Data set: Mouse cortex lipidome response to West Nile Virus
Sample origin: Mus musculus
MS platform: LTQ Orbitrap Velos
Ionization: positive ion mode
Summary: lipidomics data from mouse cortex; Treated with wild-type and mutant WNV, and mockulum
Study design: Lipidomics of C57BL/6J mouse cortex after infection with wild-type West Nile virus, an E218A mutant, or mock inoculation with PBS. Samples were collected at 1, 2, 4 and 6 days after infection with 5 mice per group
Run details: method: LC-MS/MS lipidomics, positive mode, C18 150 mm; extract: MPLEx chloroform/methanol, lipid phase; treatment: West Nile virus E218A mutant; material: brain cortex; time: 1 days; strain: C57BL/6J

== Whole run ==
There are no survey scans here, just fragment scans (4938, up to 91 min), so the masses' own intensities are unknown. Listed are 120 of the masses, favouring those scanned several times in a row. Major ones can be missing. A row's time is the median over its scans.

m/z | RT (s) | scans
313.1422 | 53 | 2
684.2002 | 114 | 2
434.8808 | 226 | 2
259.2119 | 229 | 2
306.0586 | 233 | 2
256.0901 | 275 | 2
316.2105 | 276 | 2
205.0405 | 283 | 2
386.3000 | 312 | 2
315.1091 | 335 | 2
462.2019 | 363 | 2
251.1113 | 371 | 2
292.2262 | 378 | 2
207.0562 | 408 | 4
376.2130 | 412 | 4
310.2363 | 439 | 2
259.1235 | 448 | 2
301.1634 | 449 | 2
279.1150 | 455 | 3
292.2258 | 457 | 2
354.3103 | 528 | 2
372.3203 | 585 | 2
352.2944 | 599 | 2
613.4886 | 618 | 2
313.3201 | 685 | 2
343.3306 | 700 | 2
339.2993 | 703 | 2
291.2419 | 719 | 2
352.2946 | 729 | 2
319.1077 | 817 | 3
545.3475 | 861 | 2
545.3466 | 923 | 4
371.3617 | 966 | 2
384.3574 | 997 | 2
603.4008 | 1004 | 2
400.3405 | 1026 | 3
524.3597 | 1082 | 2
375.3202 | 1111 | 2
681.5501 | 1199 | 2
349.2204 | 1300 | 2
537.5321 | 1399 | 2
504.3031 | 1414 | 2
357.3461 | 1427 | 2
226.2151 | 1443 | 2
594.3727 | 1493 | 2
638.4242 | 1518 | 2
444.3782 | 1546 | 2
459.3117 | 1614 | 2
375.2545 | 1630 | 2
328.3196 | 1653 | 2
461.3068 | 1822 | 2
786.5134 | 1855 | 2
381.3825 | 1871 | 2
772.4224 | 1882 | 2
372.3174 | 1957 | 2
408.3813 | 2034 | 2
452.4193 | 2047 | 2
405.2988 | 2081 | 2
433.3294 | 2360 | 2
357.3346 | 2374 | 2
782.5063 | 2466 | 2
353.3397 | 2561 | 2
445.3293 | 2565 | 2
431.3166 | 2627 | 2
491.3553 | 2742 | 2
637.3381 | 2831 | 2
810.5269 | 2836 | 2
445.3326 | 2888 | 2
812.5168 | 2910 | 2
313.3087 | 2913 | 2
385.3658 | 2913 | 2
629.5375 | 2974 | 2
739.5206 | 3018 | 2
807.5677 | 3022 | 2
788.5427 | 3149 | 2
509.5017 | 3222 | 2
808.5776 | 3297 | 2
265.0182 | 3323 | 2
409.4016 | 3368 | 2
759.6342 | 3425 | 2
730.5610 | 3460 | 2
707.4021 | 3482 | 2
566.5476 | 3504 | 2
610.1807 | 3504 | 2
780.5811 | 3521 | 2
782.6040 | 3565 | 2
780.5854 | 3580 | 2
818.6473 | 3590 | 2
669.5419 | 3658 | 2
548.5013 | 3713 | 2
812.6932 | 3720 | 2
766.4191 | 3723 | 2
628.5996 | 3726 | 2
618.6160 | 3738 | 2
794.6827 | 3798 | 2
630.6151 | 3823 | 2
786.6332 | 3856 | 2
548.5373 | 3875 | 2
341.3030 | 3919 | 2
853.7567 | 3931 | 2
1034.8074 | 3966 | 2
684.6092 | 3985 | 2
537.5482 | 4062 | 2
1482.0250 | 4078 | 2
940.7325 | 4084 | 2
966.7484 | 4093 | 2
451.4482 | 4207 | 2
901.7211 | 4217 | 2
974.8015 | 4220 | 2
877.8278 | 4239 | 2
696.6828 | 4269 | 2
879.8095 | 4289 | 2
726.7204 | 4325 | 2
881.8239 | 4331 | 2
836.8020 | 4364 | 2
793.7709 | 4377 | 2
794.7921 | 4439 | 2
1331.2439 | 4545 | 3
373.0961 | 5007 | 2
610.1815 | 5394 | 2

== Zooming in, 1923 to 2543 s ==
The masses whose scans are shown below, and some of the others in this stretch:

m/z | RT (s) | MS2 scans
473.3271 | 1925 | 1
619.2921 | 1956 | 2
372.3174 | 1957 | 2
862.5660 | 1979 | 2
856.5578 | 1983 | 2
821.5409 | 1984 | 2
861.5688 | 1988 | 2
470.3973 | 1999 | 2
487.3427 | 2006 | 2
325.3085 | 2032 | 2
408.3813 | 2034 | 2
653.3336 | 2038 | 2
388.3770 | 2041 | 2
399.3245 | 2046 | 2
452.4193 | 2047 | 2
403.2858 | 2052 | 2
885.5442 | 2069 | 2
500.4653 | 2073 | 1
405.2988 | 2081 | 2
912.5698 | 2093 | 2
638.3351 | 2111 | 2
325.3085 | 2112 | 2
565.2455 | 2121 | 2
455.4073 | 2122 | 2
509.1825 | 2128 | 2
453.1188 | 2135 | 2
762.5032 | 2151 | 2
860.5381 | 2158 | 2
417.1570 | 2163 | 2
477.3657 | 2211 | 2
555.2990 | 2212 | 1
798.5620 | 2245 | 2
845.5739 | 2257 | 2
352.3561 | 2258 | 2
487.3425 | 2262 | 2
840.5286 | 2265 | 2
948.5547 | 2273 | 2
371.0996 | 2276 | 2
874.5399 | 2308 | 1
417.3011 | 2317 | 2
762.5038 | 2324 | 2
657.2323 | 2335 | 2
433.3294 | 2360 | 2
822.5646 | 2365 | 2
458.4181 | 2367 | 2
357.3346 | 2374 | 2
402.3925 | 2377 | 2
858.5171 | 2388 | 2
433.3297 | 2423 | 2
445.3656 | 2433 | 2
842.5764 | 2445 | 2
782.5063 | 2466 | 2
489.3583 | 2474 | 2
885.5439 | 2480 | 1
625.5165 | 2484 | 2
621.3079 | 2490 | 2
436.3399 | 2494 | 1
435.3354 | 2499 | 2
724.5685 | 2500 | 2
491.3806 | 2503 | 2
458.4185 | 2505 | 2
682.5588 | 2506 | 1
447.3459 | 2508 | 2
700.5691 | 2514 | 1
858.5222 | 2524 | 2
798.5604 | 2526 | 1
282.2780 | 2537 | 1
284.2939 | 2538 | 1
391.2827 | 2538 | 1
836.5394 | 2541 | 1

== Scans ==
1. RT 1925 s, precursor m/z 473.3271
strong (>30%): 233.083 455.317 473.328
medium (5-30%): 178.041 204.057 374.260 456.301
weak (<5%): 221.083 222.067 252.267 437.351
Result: Losses from the precursor: NH3 to 456.301, H2O to 455.317. Formula candidates: C29H46ClN2O+ 0.23. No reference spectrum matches.

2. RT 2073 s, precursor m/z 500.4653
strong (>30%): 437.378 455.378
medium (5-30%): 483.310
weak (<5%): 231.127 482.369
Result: Ion formula probably C30H62NO4+. This scan alone may not settle the call. Some main peaks are unassigned, so the spectrum may be mixed.

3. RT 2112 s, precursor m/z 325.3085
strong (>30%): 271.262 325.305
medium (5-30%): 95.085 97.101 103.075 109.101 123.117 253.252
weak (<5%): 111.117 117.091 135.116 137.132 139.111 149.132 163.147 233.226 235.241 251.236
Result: Assigned product ions: 271.262 C17H35O2+, 253.252 C17H33O+, 123.117 C9H15+, 109.101 C8H13+, 97.101 C7H13+, 95.085 C7H11+. Composition C21H41O2+; not identified further.
Chance of each structure:
  0.18 cyclobutyl heptadecanoate, CCCCCCCCCCCCCCCCC(=O)OC1CCC1 as [M+H]+
  0.03 CCCCCCCCCCCCCCCCC(=O)OC(C)C(C)O as [M+H-H2O]+
  0.79 none of these

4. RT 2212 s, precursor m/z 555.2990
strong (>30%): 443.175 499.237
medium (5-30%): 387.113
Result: Losses from the precursor: C4H8 to 499.237. Fragment formulas: 499.237 C32H36O3P+, 443.175 C28H28O3P+, 387.113 C24H20O3P+. Ion C36H44O3P+, likely [M+H]+ of C36H43O3P; structure open.

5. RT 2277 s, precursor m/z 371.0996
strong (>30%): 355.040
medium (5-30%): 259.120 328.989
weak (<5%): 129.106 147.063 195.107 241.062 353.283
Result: Likely siloxane background ion. This scan alone may not settle the call.

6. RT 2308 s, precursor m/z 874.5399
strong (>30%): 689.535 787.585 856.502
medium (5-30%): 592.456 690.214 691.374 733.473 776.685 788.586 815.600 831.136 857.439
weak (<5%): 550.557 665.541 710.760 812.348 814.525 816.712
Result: Assigned product ions: 814.525 C43H77NO11P+, 689.535 C42H73O7+, 592.456 C35H62NO6+. Ion formula probably C45H81NO13P+.

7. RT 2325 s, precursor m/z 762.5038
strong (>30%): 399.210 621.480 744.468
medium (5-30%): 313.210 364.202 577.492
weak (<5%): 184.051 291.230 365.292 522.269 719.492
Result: Fragments: 399.210 C31H27+, 364.202 C20H31NO3P+. Ion C43H73NO8P+, likely [M+H]+ of C43H72NO8P; structure open.

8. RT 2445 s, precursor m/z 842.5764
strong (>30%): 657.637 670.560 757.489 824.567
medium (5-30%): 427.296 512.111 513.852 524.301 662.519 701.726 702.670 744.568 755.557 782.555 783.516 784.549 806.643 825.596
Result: Losses from the precursor: H2O to 824.567, C2H4O2 to 782.555. No confident formula. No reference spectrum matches.

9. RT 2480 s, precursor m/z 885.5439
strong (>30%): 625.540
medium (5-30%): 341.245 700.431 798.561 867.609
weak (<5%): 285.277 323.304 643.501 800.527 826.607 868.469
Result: Ion C47H82O13P+, likely [M+H]+ of C47H81O13P; structure open. This scan alone may not settle the call.

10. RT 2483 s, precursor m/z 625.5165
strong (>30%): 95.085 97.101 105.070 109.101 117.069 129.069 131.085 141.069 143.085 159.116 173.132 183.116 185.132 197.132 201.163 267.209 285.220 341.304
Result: Peaks explained: 183.116 C14H15+, 159.116 C12H15+, 131.085 C10H11+, 117.069 C9H9+, 105.070 C8H9+, 95.085 C7H11+. Ion C41H69O4+, likely [M+H-H2O]+ of C41H70O5; structure open.

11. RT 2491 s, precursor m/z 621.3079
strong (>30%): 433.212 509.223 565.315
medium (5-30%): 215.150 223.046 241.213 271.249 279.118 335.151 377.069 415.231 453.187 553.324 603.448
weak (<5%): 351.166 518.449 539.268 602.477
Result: Composition C33H51O7P2+; not identified further. This scan alone may not settle the call.

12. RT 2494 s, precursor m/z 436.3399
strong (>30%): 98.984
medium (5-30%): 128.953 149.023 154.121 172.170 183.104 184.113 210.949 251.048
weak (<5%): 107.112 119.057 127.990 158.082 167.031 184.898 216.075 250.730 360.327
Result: Ion formula probably C26H46NO4+. This scan alone may not settle the call.

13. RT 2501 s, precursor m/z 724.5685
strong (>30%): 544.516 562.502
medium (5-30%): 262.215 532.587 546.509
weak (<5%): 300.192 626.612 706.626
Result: Ion formula probably C42H78NO8+. This scan alone may not settle the call.

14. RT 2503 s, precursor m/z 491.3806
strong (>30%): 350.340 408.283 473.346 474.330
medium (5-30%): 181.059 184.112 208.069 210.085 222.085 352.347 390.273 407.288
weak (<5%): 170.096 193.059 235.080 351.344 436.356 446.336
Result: Ion formula probably C29H51N2O4+. This scan alone may not settle the call. Some main peaks are unassigned, so the spectrum may be mixed.

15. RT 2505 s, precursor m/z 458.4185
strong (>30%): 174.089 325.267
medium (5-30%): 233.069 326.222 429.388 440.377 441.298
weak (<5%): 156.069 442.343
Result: Composition C27H56NO4+; not identified further. This scan alone may not settle the call.

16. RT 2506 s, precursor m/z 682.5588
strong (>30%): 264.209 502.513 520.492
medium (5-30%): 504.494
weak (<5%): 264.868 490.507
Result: Ion formula probably C40H76NO7+. This scan alone may not settle the call.

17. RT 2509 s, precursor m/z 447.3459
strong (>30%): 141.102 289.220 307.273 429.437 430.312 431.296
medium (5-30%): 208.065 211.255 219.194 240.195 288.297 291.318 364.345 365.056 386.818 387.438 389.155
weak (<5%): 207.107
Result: Ion formula probably C28H47O4+. This scan alone may not settle the call. Some main peaks are unassigned, so the spectrum may be mixed.

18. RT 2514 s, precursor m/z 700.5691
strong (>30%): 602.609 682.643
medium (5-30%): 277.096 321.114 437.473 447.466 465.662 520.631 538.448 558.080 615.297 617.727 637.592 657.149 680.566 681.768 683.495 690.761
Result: Ion formula probably C40H78NO8+. Some main peaks are unassigned, so the spectrum may be mixed.

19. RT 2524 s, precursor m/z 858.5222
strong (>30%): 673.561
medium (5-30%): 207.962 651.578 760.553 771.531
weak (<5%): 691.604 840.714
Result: Composition C46H78NNaO10P+; not identified further. This scan alone may not settle the call.

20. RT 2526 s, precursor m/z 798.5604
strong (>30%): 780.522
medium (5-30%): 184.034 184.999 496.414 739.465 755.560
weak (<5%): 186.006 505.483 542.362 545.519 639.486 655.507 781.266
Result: Ion formula probably C44H81NO9P+. This scan alone may not settle the call.

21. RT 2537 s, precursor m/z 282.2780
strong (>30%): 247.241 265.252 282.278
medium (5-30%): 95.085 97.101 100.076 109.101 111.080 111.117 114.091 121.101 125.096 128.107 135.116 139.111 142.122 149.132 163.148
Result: Losses from the precursor: NH3 to 265.252, H2O + NH3 to 247.241. Fragment formulas: 265.252 C18H33O+, 247.241 C18H31+. A weak lead: FA 18:1 amide, C18H35NO, [M+H]+.

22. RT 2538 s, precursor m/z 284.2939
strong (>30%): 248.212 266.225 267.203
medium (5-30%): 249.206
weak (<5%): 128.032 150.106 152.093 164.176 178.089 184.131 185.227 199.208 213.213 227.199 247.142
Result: Ion formula probably C18H38NO+. This scan alone may not settle the call. Some main peaks are unassigned, so the spectrum may be mixed.

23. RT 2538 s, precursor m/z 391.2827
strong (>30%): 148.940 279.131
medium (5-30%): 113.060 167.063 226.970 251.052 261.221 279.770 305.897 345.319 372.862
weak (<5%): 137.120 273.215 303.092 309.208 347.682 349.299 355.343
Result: Assigned product ions: 261.221 C18H29O+, 113.060 C6H9O2+. Ion formula probably C24H39O4+. Some main peaks are unassigned, so the spectrum may be mixed.

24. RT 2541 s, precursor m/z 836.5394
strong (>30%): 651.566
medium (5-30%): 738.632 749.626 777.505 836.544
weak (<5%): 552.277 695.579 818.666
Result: Ion formula probably C46H79NO10P+. This scan alone may not settle the call.

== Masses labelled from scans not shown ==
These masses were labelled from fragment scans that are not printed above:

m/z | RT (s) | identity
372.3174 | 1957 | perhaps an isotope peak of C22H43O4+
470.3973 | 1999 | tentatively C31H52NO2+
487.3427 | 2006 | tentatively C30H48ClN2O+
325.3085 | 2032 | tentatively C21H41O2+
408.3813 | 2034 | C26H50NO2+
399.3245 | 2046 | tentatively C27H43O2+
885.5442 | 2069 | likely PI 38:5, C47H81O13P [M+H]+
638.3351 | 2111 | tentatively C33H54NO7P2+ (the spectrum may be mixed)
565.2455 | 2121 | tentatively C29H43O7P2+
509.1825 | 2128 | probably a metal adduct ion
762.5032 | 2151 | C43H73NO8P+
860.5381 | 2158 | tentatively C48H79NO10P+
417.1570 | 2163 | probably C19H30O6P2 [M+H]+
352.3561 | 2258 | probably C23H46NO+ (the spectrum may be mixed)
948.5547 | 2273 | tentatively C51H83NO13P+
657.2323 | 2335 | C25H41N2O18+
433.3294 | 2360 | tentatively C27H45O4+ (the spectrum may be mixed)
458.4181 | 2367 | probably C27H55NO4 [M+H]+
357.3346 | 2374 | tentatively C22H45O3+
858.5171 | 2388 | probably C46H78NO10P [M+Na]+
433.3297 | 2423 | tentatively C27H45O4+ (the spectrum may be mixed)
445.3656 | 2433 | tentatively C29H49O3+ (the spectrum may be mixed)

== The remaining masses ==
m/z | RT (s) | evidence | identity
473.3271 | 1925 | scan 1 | unknown
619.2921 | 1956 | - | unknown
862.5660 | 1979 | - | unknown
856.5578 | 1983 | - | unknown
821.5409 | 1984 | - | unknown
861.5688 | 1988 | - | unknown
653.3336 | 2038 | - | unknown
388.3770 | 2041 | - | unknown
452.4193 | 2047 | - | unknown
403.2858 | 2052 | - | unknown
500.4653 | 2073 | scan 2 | tentatively C30H62NO4+ (the spectrum may be mixed)
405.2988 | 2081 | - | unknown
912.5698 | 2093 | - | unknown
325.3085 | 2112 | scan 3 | C21H41O2+
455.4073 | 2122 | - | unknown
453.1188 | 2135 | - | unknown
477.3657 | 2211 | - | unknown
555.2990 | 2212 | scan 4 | probably C36H43O3P [M+H]+
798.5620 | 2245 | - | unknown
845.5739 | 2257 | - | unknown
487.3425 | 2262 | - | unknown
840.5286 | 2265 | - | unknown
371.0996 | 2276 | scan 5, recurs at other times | probably a siloxane background ion (perhaps background, or a peak's tail)
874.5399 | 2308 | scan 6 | tentatively C45H81NO13P+
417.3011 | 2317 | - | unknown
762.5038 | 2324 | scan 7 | probably C43H72NO8P [M+H]+
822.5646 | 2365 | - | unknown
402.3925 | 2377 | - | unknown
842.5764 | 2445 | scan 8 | unknown
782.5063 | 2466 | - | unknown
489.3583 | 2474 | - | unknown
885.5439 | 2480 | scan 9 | probably C47H81O13P [M+H]+
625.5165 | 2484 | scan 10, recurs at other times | probably C41H70O5 [M+H-H2O]+ (perhaps background, or a peak's tail)
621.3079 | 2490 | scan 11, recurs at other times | probably C33H51O7P2+ (perhaps background, or a peak's tail)
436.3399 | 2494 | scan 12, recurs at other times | tentatively C26H46NO4+ (perhaps background, or a peak's tail)
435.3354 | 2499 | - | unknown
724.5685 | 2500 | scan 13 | tentatively C42H78NO8+
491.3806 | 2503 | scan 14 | tentatively C29H51N2O4+ (the spectrum may be mixed)
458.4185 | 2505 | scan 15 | probably C27H56NO4+
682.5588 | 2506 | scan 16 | tentatively C40H76NO7+
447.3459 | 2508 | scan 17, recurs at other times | tentatively C28H47O4+ (the spectrum may be mixed) (perhaps background, or a peak's tail)
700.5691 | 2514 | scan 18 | tentatively C40H78NO8+ (the spectrum may be mixed)
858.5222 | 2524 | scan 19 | probably C46H78NNaO10P+
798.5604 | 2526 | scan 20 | tentatively C44H81NO9P+
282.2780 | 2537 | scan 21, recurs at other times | tentatively FA 18:1 amide, C18H35NO [M+H]+, usually a lab contaminant (perhaps background, or a peak's tail)
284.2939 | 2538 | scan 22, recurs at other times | tentatively C18H38NO+ (the spectrum may be mixed) (perhaps background, or a peak's tail)
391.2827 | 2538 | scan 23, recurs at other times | tentatively C24H39O4+ (the spectrum may be mixed) (perhaps background, or a peak's tail)
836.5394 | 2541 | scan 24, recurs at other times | tentatively C46H79NO10P+ (perhaps background, or a peak's tail)